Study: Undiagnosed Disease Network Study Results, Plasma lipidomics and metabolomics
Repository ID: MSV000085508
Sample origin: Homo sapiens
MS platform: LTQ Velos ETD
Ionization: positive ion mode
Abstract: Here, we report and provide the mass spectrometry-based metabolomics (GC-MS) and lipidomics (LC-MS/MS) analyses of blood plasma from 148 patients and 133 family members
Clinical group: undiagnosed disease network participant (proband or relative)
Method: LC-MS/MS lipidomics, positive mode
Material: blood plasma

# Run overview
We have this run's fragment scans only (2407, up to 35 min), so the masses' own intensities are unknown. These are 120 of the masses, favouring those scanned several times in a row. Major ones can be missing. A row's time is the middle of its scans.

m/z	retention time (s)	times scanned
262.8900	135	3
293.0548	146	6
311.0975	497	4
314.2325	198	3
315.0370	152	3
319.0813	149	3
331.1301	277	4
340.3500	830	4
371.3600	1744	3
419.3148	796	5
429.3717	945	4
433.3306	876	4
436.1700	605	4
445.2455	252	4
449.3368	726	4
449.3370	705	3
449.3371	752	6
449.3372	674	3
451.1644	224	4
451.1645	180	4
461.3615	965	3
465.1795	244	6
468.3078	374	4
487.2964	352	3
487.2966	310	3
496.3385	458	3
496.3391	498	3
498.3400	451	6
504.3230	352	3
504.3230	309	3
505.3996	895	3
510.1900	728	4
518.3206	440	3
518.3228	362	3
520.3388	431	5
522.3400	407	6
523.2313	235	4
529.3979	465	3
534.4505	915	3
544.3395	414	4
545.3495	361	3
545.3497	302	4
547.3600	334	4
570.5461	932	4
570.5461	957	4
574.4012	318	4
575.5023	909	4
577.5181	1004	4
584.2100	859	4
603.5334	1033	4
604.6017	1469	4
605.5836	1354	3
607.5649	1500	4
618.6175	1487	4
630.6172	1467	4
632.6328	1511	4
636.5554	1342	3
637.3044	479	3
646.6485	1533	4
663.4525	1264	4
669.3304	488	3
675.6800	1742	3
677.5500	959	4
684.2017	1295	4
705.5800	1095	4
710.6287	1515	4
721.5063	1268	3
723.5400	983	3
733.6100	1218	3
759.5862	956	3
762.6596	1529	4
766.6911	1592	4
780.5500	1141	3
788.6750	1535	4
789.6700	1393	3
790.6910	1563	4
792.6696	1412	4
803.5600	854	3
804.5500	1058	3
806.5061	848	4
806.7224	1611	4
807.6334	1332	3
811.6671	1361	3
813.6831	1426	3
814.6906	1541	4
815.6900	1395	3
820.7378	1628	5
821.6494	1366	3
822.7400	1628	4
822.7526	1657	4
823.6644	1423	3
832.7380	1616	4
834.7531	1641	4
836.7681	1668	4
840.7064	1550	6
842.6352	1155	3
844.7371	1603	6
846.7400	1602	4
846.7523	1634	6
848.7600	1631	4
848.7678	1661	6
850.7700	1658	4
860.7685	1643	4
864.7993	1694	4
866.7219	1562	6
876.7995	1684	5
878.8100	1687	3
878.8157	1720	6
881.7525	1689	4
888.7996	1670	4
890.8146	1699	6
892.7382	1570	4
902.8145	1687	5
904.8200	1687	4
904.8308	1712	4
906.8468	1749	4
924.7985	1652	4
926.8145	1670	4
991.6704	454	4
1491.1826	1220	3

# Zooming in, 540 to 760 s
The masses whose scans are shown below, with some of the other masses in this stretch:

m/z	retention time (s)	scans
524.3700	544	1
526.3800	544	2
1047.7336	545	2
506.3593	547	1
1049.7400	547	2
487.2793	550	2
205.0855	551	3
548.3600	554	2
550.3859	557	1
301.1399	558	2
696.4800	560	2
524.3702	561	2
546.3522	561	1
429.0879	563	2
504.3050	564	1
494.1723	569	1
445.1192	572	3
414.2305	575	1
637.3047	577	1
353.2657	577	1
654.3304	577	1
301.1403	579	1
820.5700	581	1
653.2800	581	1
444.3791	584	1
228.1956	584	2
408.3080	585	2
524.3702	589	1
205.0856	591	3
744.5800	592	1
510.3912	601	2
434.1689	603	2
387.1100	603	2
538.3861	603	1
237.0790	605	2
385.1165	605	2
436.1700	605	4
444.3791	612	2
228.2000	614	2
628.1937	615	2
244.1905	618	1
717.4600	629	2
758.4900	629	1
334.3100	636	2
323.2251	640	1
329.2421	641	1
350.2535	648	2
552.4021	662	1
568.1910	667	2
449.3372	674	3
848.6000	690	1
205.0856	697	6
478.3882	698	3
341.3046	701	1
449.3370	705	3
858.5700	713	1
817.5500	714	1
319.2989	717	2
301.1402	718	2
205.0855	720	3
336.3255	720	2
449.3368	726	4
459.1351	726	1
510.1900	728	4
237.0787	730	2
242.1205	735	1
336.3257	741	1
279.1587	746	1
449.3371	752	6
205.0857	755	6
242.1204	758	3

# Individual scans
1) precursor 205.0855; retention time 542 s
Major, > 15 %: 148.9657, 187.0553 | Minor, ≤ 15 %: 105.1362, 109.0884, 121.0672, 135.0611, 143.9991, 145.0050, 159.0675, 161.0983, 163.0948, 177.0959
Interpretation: Composition C12H13O3+; not identified further. A better scan would help confirm this. Much of the strong signal is not assigned to this ion.

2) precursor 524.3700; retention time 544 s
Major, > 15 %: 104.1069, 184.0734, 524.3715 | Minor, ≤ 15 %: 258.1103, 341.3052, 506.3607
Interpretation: Peaks explained: 506.3607 C26H53NO6P+, 184.0734 C5H15NO4P+, 104.1069 C5H14NO+. Lipid: LPC 18:0 (C26H54NO7P, [M+H]+). The spectrum gives chain length, not branching or attachment site.

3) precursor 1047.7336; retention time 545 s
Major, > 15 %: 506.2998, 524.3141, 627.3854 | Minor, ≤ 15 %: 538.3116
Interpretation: Appears at about the same time as scan 2, and together they fit one molecule, C26H54NO7P, as [M+H]+ there and [2M+H]+ here. The ion is then C52H109N2O14P2+.

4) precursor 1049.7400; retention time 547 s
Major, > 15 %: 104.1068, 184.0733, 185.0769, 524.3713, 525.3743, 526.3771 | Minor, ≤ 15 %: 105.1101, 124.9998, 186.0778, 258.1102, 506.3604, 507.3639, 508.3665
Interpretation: Composition C52H109N2O14P2+; not identified further. The selected precursor is its M+2 isotope peak.

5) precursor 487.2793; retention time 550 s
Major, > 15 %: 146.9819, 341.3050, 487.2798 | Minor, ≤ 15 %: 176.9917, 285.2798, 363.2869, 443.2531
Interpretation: Likely formula C23H45O7P ([M+Na]+, ion C23H45NaO7P+). Likely class: Glycerophospholipids.
Chance of each structure for C23H45O7P [M+Na]+: 0.19 CCCCCCCCCCCCCCCCCC(=O)OCC(O)COP1(=O)OCCO1 (in silico); 0.81 none of these

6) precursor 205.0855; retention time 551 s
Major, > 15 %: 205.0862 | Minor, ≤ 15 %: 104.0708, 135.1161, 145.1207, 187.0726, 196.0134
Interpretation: Composition C12H13O3+; not identified further. A better scan would help confirm this.

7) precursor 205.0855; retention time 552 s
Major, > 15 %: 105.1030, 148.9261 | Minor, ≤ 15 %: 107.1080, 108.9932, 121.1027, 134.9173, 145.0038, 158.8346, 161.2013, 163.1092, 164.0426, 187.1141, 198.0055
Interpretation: Composition C12H13O3+; not identified further. A better scan would help confirm this. Much of the strong signal is not assigned to this ion.

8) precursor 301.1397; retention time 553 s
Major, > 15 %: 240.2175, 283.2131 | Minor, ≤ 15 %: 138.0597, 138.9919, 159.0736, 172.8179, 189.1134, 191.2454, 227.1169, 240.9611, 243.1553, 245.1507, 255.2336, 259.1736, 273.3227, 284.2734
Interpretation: Best ion formula, uncertain: C16H22NaO4+. A better scan would help confirm this.

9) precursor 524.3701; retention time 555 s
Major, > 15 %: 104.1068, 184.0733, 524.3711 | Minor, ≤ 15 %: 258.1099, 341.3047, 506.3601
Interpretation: Assigned ions: 506.3601 C26H53NO6P+, 184.0733 C5H15NO4P+, 104.1068 C5H14NO+. LPC 18:0, C26H54NO7P, [M+H]+; lysophosphatidylcholine by its class-specific fragments.

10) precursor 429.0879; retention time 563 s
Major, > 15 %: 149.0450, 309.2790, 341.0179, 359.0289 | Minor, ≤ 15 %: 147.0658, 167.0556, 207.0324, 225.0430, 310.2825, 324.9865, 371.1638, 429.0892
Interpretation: Reads as siloxane background ion.

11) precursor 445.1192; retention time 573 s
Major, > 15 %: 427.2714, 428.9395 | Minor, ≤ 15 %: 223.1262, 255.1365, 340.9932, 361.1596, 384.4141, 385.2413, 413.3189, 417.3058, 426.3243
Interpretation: Reads as siloxane background ion. A better scan would help confirm this.

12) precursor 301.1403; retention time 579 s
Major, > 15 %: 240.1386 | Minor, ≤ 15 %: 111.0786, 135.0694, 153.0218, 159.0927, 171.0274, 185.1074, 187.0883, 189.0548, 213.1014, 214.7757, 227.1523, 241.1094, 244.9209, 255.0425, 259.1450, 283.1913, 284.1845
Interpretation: Composition C16H22NaO4+; not identified further. This ion alone may not settle the call.

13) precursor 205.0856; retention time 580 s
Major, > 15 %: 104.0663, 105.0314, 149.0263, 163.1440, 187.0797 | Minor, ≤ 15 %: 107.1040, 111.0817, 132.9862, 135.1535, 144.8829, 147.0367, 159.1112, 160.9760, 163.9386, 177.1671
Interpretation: Best ion formula, uncertain: C12H13O3+. A better scan would help confirm this. Much of the strong signal is not assigned to this ion.

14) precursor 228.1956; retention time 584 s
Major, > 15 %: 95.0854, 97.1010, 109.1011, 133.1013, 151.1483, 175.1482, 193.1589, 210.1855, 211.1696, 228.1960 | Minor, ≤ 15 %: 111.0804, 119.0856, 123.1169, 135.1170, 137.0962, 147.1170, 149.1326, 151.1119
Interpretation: Fragments: 210.1855 C13H24NO+, 193.1589 C13H21O+, 175.1482 C13H19+. Composition C13H26NO2+; not identified further. Likely class: Fatty Acyls.

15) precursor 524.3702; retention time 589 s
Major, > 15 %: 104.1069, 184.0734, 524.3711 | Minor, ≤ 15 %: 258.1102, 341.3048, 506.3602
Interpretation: Assigned ions: 184.0734 C5H15NO4P+, 104.1069 C5H14NO+. Level 3: LPC 18:0 | C26H54NO7P | [M+H]+.

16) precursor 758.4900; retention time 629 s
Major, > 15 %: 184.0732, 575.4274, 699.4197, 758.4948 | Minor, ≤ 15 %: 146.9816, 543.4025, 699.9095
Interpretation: Losses from the precursor: C3H9N to 699.4197. Peaks explained: 699.4197 C35H65NaO10P+, 575.4274 C33H60NaO6+. A weak lead: PC 30:1;O2, C38H74NO10P, [M+Na]+.

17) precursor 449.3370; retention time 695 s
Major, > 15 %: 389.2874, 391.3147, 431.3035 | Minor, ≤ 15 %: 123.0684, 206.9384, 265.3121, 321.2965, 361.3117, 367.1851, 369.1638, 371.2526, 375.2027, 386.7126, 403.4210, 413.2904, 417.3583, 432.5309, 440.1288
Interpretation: Best ion formula, uncertain: C26H45N2O4+.

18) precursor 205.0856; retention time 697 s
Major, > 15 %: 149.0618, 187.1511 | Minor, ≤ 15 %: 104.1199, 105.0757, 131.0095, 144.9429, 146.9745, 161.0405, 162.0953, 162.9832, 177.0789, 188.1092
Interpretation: Best ion formula, uncertain: C12H13O3+. A better scan would help confirm this. Much of the strong signal is not assigned to this ion.

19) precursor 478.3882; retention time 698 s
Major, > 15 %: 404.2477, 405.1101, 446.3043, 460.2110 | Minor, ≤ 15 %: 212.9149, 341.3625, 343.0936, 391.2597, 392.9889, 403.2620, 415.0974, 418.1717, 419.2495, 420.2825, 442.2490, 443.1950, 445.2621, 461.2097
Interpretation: Best ion formula, uncertain: C29H52NO4+. A better scan would help confirm this. Much of the strong signal is not assigned to this ion.

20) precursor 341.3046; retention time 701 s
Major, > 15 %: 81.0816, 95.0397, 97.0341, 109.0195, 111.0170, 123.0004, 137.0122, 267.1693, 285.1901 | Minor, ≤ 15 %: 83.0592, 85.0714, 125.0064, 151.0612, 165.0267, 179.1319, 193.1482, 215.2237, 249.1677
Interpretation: Composition C21H41O3+; not identified further. A better scan would help confirm this. Much of the strong signal is not assigned to this ion.

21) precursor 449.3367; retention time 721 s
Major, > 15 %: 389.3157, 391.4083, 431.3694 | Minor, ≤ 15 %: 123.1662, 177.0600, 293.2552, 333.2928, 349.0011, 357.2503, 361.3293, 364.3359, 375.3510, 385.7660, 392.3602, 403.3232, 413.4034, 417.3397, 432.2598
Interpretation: Losses from the precursor: C2H4O2 to 389.3157. Best ion formula, uncertain: C26H45N2O4+. A better scan would help confirm this. Much of the strong signal is not assigned to this ion.

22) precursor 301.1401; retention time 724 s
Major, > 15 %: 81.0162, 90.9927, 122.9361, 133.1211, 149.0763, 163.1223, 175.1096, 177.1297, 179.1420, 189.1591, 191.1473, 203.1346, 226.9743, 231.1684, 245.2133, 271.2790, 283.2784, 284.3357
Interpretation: Best ion formula, uncertain: C16H22NaO4+. A better scan would help confirm this.

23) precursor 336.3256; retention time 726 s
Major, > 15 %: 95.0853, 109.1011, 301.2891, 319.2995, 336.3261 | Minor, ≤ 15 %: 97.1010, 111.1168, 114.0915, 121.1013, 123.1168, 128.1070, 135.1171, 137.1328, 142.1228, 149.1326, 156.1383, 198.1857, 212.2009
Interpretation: Peaks explained: 319.2995 C22H39O+, 301.2891 C22H37+, 123.1168 C9H15+, 109.1011 C8H13+, 97.1010 C7H13+, 95.0853 C7H11+. Composition C22H42NO+; not identified further.

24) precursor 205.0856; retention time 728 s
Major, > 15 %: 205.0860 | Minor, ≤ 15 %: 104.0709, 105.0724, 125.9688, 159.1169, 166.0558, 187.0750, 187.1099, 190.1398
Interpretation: Losses from the precursor: H2O to 187.0750. Best ion formula, uncertain: C12H13O3+. A better scan would help confirm this.

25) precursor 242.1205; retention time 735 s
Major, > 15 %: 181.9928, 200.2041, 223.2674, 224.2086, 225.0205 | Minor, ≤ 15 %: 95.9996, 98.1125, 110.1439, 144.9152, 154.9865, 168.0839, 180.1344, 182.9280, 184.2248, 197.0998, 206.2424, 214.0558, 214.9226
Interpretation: Losses from the precursor: CH3NO to 197.0998.

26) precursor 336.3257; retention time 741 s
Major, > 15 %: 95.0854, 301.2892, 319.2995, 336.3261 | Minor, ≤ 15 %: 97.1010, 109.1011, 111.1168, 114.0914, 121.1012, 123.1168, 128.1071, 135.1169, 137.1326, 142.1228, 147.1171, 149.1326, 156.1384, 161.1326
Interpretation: Fragment formulas: 319.2995 C22H39O+, 301.2892 C22H37+, 95.0854 C7H11+. Composition C22H42NO+; not identified further.

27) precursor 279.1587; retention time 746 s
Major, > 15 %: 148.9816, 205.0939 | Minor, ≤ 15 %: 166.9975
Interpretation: Best ion formula, uncertain: C16H23O4+. Much of the strong signal is not assigned to this ion.

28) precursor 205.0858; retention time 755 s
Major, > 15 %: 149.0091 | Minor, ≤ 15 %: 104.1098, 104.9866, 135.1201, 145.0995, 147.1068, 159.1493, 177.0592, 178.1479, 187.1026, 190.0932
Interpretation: Best ion formula, uncertain: C12H13O3+. A better scan would help confirm this. Much of the strong signal is not assigned to this ion.

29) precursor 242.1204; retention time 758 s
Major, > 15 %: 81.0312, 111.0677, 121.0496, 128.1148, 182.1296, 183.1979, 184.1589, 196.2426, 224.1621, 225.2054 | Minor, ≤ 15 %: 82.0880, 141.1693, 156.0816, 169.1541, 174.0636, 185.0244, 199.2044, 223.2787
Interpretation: Best ion formula, uncertain: C12H20NO2S+. A better scan would help confirm this. Much of the strong signal is not assigned to this ion.

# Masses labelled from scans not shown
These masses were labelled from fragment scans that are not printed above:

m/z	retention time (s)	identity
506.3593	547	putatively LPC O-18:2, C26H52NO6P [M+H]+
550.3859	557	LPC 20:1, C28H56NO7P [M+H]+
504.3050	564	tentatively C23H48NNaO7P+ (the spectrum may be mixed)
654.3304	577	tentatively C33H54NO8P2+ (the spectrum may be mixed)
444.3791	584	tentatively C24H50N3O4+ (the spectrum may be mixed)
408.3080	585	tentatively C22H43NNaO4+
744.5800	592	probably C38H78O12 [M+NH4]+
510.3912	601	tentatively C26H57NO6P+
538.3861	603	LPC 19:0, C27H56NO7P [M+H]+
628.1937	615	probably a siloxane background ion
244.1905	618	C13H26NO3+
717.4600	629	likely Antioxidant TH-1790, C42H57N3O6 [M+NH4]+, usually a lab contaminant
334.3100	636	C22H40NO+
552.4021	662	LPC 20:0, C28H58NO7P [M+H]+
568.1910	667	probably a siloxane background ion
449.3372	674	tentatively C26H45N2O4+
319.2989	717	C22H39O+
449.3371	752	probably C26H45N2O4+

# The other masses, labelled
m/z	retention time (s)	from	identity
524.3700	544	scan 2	LPC 18:0, C26H54NO7P [M+H]+
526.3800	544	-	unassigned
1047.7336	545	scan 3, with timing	probably [2M+H]+ of the molecule that gives 524.3700 (LPC 18:0)
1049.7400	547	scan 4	perhaps an isotope peak of C52H109N2O14P2+
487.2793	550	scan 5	probably C23H45O7P [M+Na]+
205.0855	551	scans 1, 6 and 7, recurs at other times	probably C12H13O3+ (the spectrum may be mixed) (perhaps background, or a peak's tail)
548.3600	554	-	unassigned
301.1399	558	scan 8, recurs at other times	tentatively C16H22NaO4+ (perhaps background, or a peak's tail)
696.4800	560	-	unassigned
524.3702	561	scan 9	LPC 18:0, C26H54NO7P [M+H]+
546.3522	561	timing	probably [M+Na]+ of the molecule that gives 524.3702 (LPC 18:0)
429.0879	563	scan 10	probably a siloxane background ion
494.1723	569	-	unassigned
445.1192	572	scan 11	probably a siloxane background ion
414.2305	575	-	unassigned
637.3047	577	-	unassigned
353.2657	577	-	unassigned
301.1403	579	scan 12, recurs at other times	probably C16H22NaO4+ (perhaps background, or a peak's tail)
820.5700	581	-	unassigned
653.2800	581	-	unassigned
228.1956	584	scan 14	C13H26NO2+
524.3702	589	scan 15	LPC 18:0, C26H54NO7P [M+H]+
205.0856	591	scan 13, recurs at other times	tentatively C12H13O3+ (the spectrum may be mixed) (perhaps background, or a peak's tail)
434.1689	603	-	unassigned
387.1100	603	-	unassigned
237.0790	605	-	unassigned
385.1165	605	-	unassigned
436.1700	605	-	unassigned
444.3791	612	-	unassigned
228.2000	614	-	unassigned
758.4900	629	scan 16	tentatively PC 30:1;O2, C38H74NO10P [M+Na]+
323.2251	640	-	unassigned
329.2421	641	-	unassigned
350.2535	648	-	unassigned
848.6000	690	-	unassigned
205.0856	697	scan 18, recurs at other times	tentatively C12H13O3+ (the spectrum may be mixed) (perhaps background, or a peak's tail)
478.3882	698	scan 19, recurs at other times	tentatively C29H52NO4+ (the spectrum may be mixed) (perhaps background, or a peak's tail)
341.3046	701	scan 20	probably C21H41O3+ (the spectrum may be mixed)
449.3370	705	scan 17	tentatively C26H45N2O4+
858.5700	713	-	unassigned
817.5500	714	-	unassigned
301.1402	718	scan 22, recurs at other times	tentatively C16H22NaO4+ (perhaps background, or a peak's tail)
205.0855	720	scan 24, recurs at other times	tentatively C12H13O3+ (perhaps background, or a peak's tail)
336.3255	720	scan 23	C22H42NO+
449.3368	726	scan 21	tentatively C26H45N2O4+ (the spectrum may be mixed)
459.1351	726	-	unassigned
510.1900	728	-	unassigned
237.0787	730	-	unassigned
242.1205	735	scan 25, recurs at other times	unassigned (perhaps background, or a peak's tail)
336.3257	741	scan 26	C22H42NO+
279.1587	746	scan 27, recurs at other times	tentatively C16H23O4+ (the spectrum may be mixed) (perhaps background, or a peak's tail)
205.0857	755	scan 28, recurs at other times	tentatively C12H13O3+ (the spectrum may be mixed) (perhaps background, or a peak's tail)
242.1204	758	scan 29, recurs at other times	tentatively C12H20NO2S+ (the spectrum may be mixed) (perhaps background, or a peak's tail)

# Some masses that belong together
- At 544 s, 2 masses probably come from one molecule, LPC 18:0 (C26H54NO7P): 524.3700 [M+H]+ and 1047.7336 [2M+H]+.
- At 561 s, 2 masses probably come from one molecule, LPC 18:0 (C26H54NO7P): 524.3702 [M+H]+ and 546.3522 [M+Na]+.